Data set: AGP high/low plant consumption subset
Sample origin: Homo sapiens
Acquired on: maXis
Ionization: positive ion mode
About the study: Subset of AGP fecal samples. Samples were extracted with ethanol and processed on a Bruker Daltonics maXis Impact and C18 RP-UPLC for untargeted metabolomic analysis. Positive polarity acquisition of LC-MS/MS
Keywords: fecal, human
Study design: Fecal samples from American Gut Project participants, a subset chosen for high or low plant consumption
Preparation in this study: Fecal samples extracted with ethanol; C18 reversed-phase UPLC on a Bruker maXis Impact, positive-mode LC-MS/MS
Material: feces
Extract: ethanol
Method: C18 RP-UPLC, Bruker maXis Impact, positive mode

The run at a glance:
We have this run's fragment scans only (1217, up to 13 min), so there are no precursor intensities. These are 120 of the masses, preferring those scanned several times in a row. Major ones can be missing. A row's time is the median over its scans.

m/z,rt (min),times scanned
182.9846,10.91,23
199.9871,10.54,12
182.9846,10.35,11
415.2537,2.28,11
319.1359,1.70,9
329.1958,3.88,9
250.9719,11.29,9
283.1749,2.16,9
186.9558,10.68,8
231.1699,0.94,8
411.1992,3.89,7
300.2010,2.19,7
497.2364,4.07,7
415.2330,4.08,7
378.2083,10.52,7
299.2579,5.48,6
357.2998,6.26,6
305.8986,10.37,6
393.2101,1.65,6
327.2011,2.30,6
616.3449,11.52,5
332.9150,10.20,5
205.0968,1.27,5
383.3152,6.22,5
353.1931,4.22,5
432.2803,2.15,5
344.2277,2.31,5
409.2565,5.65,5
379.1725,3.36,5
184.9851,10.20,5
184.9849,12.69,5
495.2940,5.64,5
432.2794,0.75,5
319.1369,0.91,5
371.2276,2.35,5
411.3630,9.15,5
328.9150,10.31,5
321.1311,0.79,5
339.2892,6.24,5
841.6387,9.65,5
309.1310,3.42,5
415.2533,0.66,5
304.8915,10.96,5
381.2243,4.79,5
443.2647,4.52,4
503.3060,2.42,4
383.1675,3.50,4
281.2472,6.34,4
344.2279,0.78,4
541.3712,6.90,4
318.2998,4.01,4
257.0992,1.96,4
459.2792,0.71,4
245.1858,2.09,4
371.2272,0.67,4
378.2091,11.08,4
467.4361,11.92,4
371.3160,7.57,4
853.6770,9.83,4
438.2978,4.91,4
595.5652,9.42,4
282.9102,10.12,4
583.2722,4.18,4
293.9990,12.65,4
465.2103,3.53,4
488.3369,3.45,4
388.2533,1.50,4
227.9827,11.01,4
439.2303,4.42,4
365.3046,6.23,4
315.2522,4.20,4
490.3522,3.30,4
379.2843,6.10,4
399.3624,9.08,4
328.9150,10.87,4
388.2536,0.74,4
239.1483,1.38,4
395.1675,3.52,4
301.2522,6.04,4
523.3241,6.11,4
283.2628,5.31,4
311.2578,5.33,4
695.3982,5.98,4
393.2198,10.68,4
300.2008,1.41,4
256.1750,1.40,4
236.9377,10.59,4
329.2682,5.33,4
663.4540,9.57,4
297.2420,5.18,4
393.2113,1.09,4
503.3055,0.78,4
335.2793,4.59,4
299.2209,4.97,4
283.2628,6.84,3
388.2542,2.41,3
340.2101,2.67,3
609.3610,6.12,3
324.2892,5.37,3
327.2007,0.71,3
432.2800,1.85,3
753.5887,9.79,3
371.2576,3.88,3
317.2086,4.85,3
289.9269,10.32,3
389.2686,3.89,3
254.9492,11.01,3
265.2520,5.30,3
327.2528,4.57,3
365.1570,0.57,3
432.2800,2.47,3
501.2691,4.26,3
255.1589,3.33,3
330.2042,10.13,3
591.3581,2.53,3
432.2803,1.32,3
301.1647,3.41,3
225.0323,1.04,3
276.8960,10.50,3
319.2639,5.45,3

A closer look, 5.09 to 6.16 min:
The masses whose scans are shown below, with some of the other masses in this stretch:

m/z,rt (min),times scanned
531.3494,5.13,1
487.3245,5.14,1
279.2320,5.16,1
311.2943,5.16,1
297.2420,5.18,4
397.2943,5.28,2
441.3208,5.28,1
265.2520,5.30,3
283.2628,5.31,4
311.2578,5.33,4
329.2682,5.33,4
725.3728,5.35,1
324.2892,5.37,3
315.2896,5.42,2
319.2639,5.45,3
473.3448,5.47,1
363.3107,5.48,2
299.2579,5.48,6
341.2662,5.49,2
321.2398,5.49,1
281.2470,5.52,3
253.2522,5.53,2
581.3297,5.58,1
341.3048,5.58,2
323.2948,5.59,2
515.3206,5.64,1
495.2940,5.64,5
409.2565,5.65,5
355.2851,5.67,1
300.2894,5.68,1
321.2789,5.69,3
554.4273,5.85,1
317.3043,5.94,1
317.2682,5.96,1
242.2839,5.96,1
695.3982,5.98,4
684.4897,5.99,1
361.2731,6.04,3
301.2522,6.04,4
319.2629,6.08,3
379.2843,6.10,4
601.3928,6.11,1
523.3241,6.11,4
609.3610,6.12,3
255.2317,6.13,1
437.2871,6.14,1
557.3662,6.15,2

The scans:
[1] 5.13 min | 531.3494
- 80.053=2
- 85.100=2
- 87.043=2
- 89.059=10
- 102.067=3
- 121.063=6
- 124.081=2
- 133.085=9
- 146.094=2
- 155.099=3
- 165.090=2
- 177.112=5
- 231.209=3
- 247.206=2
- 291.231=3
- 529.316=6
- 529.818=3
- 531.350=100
Low-mass fragments fit 133.085 C6H13O3+, 89.059 C4H9O2+, 87.043 C4H7O2+, 85.100 C6H13+. Commonly read as 133.085 (polyethylene glycol unit), 89.059 (polyethylene glycol unit), though other structures fit. No confident formula. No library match.

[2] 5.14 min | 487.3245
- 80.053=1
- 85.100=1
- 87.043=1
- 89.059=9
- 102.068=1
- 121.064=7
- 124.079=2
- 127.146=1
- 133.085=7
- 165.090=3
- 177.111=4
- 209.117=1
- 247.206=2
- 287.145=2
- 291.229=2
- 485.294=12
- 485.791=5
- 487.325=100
Low-mass fragments fit 133.085 C6H13O3+, 89.059 C4H9O2+, 87.043 C4H7O2+, 85.100 C6H13+. Commonly read as 133.085 (polyethylene glycol unit), 89.059 (polyethylene glycol unit), though other structures fit. No confident formula. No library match.

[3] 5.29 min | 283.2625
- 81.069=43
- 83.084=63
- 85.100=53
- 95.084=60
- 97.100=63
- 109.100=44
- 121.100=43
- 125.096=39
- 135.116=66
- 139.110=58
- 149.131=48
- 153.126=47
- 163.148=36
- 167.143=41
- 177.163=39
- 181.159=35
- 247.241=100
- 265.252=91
The ion is C18H35O2+.
Annotated peaks:
- m/z 81.069 C6H9+
- m/z 83.084 C6H11+
- m/z 95.084 C7H11+
- m/z 97.100 C7H13+
- m/z 109.100 C8H13+
- m/z 121.100 C9H13+
- m/z 125.096 C8H13O+
- m/z 135.116 C10H15+
- m/z 139.110 C9H15O+
- m/z 149.131 C11H17+
- m/z 153.126 C10H17O+
- m/z 167.143 C11H19O+
- m/z 247.241 C18H31+ (loss of 2 H2O)
- m/z 265.252 C18H33O+ (loss of H2O)

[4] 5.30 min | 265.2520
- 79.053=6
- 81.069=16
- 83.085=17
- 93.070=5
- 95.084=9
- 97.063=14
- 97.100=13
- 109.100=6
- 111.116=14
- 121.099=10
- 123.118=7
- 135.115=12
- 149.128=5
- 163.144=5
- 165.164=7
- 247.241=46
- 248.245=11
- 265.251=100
The ion is C18H33O+.
Annotated peaks:
- m/z 81.069 C6H9+
- m/z 83.085 C6H11+
- m/z 95.084 C7H11+
- m/z 97.100 C7H13+
- m/z 109.100 C8H13+
- m/z 111.116 C8H15+
- m/z 135.115 C10H15+
- m/z 165.164 C12H21+
- m/z 247.241 C18H31+ (loss of H2O)
- m/z 265.251 precursor

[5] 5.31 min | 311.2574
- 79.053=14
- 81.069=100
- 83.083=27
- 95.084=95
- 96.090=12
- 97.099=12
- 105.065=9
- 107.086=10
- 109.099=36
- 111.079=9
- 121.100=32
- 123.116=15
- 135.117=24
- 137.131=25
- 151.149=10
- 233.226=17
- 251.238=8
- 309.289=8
The ion is C19H35O3+. A better scan would help confirm this. Much of the strong signal is not assigned to this ion.

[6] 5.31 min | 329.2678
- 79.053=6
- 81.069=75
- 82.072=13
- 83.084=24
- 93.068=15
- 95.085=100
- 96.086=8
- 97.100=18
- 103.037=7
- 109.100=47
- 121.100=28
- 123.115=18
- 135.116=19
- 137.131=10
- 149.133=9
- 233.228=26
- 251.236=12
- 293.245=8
Tentatively Avocadene 1-acetate, C=CCCCCCCCCCCCC(O)CC(O)COC(C)=O or a related isomer (C19H36O4, [M+H]+). Likely class: Fatty Acyls.
Annotated peaks:
- m/z 81.069 C6H9+
- m/z 83.084 C6H11+
- m/z 95.085 C7H11+
- m/z 97.100 C7H13+
- m/z 109.100 C8H13+
- m/z 121.100 C9H13+
- m/z 135.116 C10H15+
- m/z 137.131 C10H17+
- m/z 251.236 C17H31O+ (loss of C2H6O3)
- m/z 293.245 C19H33O2+ (loss of 2 H2O)

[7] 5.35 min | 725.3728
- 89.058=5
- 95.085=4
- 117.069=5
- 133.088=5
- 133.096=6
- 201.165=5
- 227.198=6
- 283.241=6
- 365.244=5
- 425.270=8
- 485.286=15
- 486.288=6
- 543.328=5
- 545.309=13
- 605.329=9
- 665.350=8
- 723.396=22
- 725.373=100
Tentative composition C37H57O14+.
Annotated peaks:
- m/z 95.085 C7H11+
- m/z 117.069 C9H9+
- m/z 227.198 C14H27O2+
- m/z 283.241 C21H31+
- m/z 365.244 C25H33O2+
- m/z 425.270 C20H41O9+
- m/z 485.286 C29H41O6+
- m/z 543.328 C32H47O7+
- m/z 545.309 C31H45O8+
- m/z 605.329 C33H49O10+
- m/z 665.350 C35H53O12+ (loss of C2H4O2)
- m/z 725.373 precursor

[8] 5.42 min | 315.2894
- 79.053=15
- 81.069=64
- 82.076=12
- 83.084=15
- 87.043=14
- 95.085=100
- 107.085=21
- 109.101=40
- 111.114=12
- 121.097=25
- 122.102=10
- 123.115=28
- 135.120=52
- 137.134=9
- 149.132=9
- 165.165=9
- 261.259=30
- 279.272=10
C19H39O3+; most likely C19H38O3 as [M+H]+. No structure assigned. A better scan would help confirm this.
Annotated peaks:
- m/z 79.053 C6H7+
- m/z 81.069 C6H9+
- m/z 83.084 C6H11+
- m/z 87.043 C4H7O2+
- m/z 95.085 C7H11+
- m/z 107.085 C8H11+
- m/z 109.101 C8H13+
- m/z 123.115 C9H15+
- m/z 149.132 C11H17+

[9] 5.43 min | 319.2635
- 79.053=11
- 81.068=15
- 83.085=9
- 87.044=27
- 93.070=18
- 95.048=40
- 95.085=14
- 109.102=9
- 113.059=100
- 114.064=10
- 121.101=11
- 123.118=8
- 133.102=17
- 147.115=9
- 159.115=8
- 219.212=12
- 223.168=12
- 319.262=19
The ion is C21H35O2+.
Annotated peaks:
- m/z 79.053 C6H7+
- m/z 83.085 C6H11+
- m/z 87.044 C4H7O2+
- m/z 93.070 C7H9+
- m/z 95.048 C6H7O+
- m/z 95.085 C7H11+
- m/z 113.059 C6H9O2+
- m/z 121.101 C9H13+
- m/z 147.115 C11H15+
- m/z 159.115 C12H15+
- m/z 223.168 C14H23O2+ (loss of C7H12)
- m/z 319.262 precursor

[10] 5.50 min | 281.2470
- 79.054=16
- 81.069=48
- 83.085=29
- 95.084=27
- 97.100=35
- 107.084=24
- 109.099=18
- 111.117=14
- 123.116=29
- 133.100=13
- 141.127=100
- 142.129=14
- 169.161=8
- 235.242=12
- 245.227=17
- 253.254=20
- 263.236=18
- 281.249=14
The ion is C18H33O2+.
Annotated peaks:
- m/z 79.054 C6H7+
- m/z 81.069 C6H9+
- m/z 83.085 C6H11+
- m/z 95.084 C7H11+
- m/z 97.100 C7H13+
- m/z 107.084 C8H11+
- m/z 123.116 C9H15+
- m/z 133.100 C10H13+
- m/z 141.127 C9H17O+
- m/z 235.242 C17H31+ (loss of CH2O2)
- m/z 263.236 C18H31O+ (loss of H2O)
- m/z 281.249 precursor

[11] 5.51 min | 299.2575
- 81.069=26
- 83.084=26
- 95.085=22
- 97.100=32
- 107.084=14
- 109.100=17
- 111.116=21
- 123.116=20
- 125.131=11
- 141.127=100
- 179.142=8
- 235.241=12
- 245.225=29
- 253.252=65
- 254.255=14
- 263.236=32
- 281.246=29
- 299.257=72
The ion is C18H35O3+.
Annotated peaks:
- m/z 81.069 C6H9+
- m/z 83.084 C6H11+
- m/z 95.085 C7H11+
- m/z 97.100 C7H13+
- m/z 107.084 C8H11+
- m/z 109.100 C8H13+
- m/z 111.116 C8H15+
- m/z 123.116 C9H15+
- m/z 125.131 C9H17+
- m/z 141.127 C9H17O+
- m/z 235.241 C17H31+ (loss of CH2O2 + H2O)
- m/z 245.225 C18H29+ (loss of 3 H2O)
- m/z 253.252 C17H33O+ (loss of CH2O2)
- m/z 263.236 C18H31O+ (loss of 2 H2O)
- m/z 281.246 C18H33O2+ (loss of H2O)
- m/z 299.257 precursor

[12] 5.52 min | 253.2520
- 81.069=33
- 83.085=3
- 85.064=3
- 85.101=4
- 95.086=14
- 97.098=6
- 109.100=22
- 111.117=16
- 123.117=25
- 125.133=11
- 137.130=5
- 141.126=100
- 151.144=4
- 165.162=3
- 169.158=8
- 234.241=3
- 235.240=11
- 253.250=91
The ion is C17H33O+.
Annotated peaks:
- m/z 81.069 C6H9+
- m/z 95.086 C7H11+
- m/z 109.100 C8H13+
- m/z 123.117 C9H15+
- m/z 141.126 C9H17O+
- m/z 169.158 C11H21O+ (loss of C6H12)
- m/z 235.240 C17H31+ (loss of H2O)
- m/z 253.250 precursor

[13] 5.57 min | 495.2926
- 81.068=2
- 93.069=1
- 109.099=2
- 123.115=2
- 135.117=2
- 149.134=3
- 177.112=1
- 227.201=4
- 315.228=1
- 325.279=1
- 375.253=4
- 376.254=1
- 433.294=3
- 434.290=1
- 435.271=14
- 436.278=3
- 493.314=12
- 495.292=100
Low-mass fragments fit 93.069 C7H9+. No confident formula. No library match.

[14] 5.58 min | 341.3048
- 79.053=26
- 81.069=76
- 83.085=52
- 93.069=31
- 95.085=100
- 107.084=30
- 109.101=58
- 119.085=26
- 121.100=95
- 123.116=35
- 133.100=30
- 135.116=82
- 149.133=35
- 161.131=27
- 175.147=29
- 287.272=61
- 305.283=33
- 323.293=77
C21H41O3+; most likely C21H40O3 as [M+H]+. No structure assigned.
Annotated peaks:
- m/z 79.053 C6H7+
- m/z 81.069 C6H9+
- m/z 83.085 C6H11+
- m/z 93.069 C7H9+
- m/z 95.085 C7H11+
- m/z 107.084 C8H11+
- m/z 109.101 C8H13+
- m/z 119.085 C9H11+
- m/z 121.100 C9H13+
- m/z 123.116 C9H15+
- m/z 133.100 C10H13+
- m/z 135.116 C10H15+
- m/z 161.131 C12H17+
- m/z 175.147 C13H19+
- m/z 287.272 C21H35+ (loss of 3 H2O)
- m/z 305.283 C21H37O+ (loss of 2 H2O)
- m/z 323.293 C21H39O2+ (loss of H2O)
Chance of each structure for C21H40O3 [M+H]+:
- henicosa-12,15-diene-1,2,4-triol, CCCCCC=CCC=CCCCCCCCC(O)CC(O)CO (0.27)
- henicosa-12,15-diene-1,2,3-triol, CCCCCC=CCC=CCCCCCCCCC(O)C(O)CO (0.05)
- other (0.68)

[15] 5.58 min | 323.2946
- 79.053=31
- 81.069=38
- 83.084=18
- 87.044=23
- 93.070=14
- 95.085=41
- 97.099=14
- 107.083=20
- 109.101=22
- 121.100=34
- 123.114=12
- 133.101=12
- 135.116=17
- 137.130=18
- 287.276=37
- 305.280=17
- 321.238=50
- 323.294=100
Appears at about the same time as scan 14, and together they fit one molecule, C21H40O3, as [M+H]+ there and [M+H-H2O]+ here. So this ion is probably C21H39O2+.

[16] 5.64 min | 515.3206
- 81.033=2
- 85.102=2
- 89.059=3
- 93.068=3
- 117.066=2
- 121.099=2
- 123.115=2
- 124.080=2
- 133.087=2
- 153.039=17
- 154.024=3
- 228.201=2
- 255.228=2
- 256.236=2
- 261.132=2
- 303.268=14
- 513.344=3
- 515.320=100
Low-mass fragments fit 89.059 C4H9O2+, 81.033 C5H5O+. Commonly read as 89.059 (polyethylene glycol unit), though other structures fit. No confident formula. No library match.

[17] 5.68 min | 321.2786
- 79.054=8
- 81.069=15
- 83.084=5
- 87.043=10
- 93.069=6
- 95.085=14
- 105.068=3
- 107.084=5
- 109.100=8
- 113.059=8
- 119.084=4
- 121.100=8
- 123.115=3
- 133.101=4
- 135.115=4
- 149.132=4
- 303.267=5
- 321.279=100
The ion is C21H37O2+.
Annotated peaks:
- m/z 79.054 C6H7+
- m/z 81.069 C6H9+
- m/z 87.043 C4H7O2+
- m/z 93.069 C7H9+
- m/z 95.085 C7H11+
- m/z 105.068 C8H9+
- m/z 107.084 C8H11+
- m/z 109.100 C8H13+
- m/z 113.059 C6H9O2+
- m/z 119.084 C9H11+
- m/z 121.100 C9H13+
- m/z 123.115 C9H15+
- m/z 133.101 C10H13+
- m/z 135.115 C10H15+
- m/z 149.132 C11H17+
- m/z 303.267 C21H35O+ (loss of H2O)
- m/z 321.279 precursor

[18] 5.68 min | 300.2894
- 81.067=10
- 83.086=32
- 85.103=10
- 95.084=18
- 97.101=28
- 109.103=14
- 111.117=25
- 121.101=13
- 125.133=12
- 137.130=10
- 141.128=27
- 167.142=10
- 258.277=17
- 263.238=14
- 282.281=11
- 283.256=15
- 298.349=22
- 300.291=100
Losses from the precursor: C2H2O to 258.277. Low-mass fragments fit 111.117 C8H15+, 97.101 C7H13+. No confident formula. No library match.

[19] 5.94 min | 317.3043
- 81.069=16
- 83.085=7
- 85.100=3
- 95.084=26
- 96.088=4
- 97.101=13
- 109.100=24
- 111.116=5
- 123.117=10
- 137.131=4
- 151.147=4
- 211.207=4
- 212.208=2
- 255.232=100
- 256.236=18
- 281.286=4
C19H41O3+; most likely C19H40O3 as [M+H]+. No structure assigned.

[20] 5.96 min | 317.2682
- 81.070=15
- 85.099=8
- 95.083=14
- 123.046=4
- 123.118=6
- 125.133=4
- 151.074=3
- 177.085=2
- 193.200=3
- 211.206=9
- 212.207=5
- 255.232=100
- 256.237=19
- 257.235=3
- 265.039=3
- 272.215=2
Tentatively 2-(2-hydroxyethoxy)ethyl tetradecanoate, CCCCCCCCCCCCCC(=O)OCCOCCO or a related isomer (C18H36O4, [M+H]+). A better scan would help confirm this.
Annotated peaks:
- m/z 81.070 C6H9+
- m/z 255.232 C16H31O2+ (loss of C2H6O2)

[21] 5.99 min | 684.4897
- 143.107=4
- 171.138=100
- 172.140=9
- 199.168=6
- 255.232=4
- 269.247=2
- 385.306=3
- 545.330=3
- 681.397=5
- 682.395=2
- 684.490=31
Tentative composition C34H70NO12+. Another ion of the same compound would help confirm this.

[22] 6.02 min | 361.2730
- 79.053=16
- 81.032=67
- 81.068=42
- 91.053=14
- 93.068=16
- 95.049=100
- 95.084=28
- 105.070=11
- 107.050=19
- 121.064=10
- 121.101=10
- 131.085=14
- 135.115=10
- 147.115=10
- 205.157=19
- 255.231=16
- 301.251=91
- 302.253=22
Losses from the precursor: C2H4O2 to 301.251. Low-mass fragments fit 147.115 C11H15+, 131.085 C10H11+, 105.070 C8H9+, 95.049 C6H7O+, 79.053 C6H7+. No confident formula. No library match.

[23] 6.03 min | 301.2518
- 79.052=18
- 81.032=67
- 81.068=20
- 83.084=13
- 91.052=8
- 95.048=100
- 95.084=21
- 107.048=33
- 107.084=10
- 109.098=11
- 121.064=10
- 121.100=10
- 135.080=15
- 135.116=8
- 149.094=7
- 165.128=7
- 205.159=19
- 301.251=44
The ion is C21H33O+.
Annotated peaks:
- m/z 81.032 C5H5O+
- m/z 83.084 C6H11+
- m/z 95.048 C6H7O+
- m/z 95.084 C7H11+
- m/z 107.048 C7H7O+
- m/z 107.084 C8H11+
- m/z 121.064 C8H9O+
- m/z 121.100 C9H13+
- m/z 135.080 C9H11O+
- m/z 135.116 C10H15+
- m/z 301.251 precursor
Chance of each structure for C21H32O [M+H]+:
- 2-[(1E,8Z,11Z)-heptadeca-1,8,11-trienyl]furan, CCCCCC=CCC=CCCCCCC=Cc1ccco1 (0.19)
- other (0.81)

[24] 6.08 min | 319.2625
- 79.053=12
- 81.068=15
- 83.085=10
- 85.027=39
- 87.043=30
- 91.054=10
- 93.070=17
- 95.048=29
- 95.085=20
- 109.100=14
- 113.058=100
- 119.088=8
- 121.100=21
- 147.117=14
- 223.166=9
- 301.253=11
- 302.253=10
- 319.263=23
The ion is C21H35O2+.
Annotated peaks:
- m/z 79.053 C6H7+
- m/z 83.085 C6H11+
- m/z 85.027 C4H5O2+
- m/z 87.043 C4H7O2+
- m/z 91.054 C7H7+
- m/z 93.070 C7H9+
- m/z 95.048 C6H7O+
- m/z 95.085 C7H11+
- m/z 109.100 C8H13+
- m/z 121.100 C9H13+
- m/z 319.263 precursor

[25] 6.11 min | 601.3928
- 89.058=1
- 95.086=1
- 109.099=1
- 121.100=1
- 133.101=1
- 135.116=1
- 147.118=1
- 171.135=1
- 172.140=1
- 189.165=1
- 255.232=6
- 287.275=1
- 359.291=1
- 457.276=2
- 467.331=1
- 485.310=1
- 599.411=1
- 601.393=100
Low-mass fragments fit 135.116 C10H15+, 133.101 C10H13+, 121.100 C9H13+. No confident formula. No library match.

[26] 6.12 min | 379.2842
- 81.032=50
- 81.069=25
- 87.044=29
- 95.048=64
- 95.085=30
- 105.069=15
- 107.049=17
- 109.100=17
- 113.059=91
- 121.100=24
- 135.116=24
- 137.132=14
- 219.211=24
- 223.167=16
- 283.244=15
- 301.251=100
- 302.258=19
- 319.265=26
Tentatively Persenone A, CCCCCC=CCC=CCCCCCC=CC(=O)CC(O)COC(C)=O or a related isomer (C23H38O4, [M+H]+).
Annotated peaks:
- m/z 81.032 C5H5O+
- m/z 81.069 C6H9+
- m/z 87.044 C4H7O2+
- m/z 95.048 C6H7O+
- m/z 95.085 C7H11+
- m/z 105.069 C8H9+
- m/z 107.049 C7H7O+
- m/z 109.100 C8H13+
- m/z 113.059 C6H9O2+
- m/z 121.100 C9H13+
- m/z 135.116 C10H15+
- m/z 137.132 C10H17+
- m/z 223.167 C14H23O2+
- m/z 301.251 C21H33O+ (loss of C2H6O3)
- m/z 302.258 C21H34O+•

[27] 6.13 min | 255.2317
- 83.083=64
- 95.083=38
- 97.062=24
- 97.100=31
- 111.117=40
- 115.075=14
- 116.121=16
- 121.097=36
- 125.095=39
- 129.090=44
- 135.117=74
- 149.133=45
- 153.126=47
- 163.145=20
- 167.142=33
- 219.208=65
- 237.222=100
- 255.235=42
The ion is C16H31O2+.

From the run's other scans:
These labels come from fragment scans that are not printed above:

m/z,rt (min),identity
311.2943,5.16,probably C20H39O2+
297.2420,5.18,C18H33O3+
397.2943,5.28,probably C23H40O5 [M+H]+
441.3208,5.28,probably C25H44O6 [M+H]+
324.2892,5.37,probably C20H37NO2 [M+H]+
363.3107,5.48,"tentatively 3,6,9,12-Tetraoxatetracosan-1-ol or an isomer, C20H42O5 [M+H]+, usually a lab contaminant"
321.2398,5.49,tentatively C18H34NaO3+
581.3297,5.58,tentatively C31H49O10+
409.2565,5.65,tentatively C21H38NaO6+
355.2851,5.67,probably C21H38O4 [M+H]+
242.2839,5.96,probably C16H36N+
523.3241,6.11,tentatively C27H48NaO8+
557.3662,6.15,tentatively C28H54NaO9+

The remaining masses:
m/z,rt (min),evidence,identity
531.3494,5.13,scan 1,unassigned
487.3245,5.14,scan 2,unassigned
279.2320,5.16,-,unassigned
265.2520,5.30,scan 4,C18H33O+
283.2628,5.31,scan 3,C18H35O2+
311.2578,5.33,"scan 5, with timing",probably [M+H-H2O]+ of the molecule that gives 329.2682 (tentatively Avocadene 1-acetate or an isomer)
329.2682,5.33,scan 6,"tentatively Avocadene 1-acetate or an isomer, C19H36O4 [M+H]+"
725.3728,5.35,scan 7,tentatively C37H57O14+
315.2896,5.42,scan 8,probably C19H38O3 [M+H]+
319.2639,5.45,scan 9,C21H35O2+
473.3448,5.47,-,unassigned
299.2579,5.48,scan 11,C18H35O3+
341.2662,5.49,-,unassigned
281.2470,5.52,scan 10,C18H33O2+
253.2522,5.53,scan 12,C17H33O+
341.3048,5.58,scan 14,probably C21H40O3 [M+H]+
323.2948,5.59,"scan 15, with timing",probably [M+H-H2O]+ of the molecule that gives 341.3048 (C21H40O3)
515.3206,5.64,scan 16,unassigned
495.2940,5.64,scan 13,unassigned
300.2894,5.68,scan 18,unassigned
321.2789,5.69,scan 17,C21H37O2+
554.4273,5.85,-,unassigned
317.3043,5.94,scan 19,probably C19H40O3 [M+H]+
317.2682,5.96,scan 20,"tentatively 2-(2-hydroxyethoxy)ethyl tetradecanoate or an isomer, C18H36O4 [M+H]+, usually a lab contaminant"
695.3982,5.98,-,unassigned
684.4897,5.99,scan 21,tentatively C34H70NO12+
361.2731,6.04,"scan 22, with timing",probably [M+H-H2O]+ of the molecule that gives 379.2843 (tentatively Persenone A or an isomer)
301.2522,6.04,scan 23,C21H33O+
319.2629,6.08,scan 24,C21H35O2+
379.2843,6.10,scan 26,"tentatively Persenone A or an isomer, C23H38O4 [M+H]+"
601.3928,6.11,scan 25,unassigned
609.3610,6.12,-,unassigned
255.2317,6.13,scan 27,probably C16H31O2+
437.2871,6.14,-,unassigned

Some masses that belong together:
- At 5.33 min, 2 masses probably come from one molecule, tentatively Avocadene 1-acetate or an isomer (C19H36O4): 329.2682 [M+H]+ and 311.2578 [M+H-H2O]+.
- At 5.58 min, 2 masses probably come from one molecule, C21H40O3: 341.3048 [M+H]+ and 323.2948 [M+H-H2O]+.
- At 6.10 min, 2 masses probably come from one molecule, tentatively Persenone A or an isomer (C23H38O4): 379.2843 [M+H]+ and 361.2731 [M+H-H2O]+.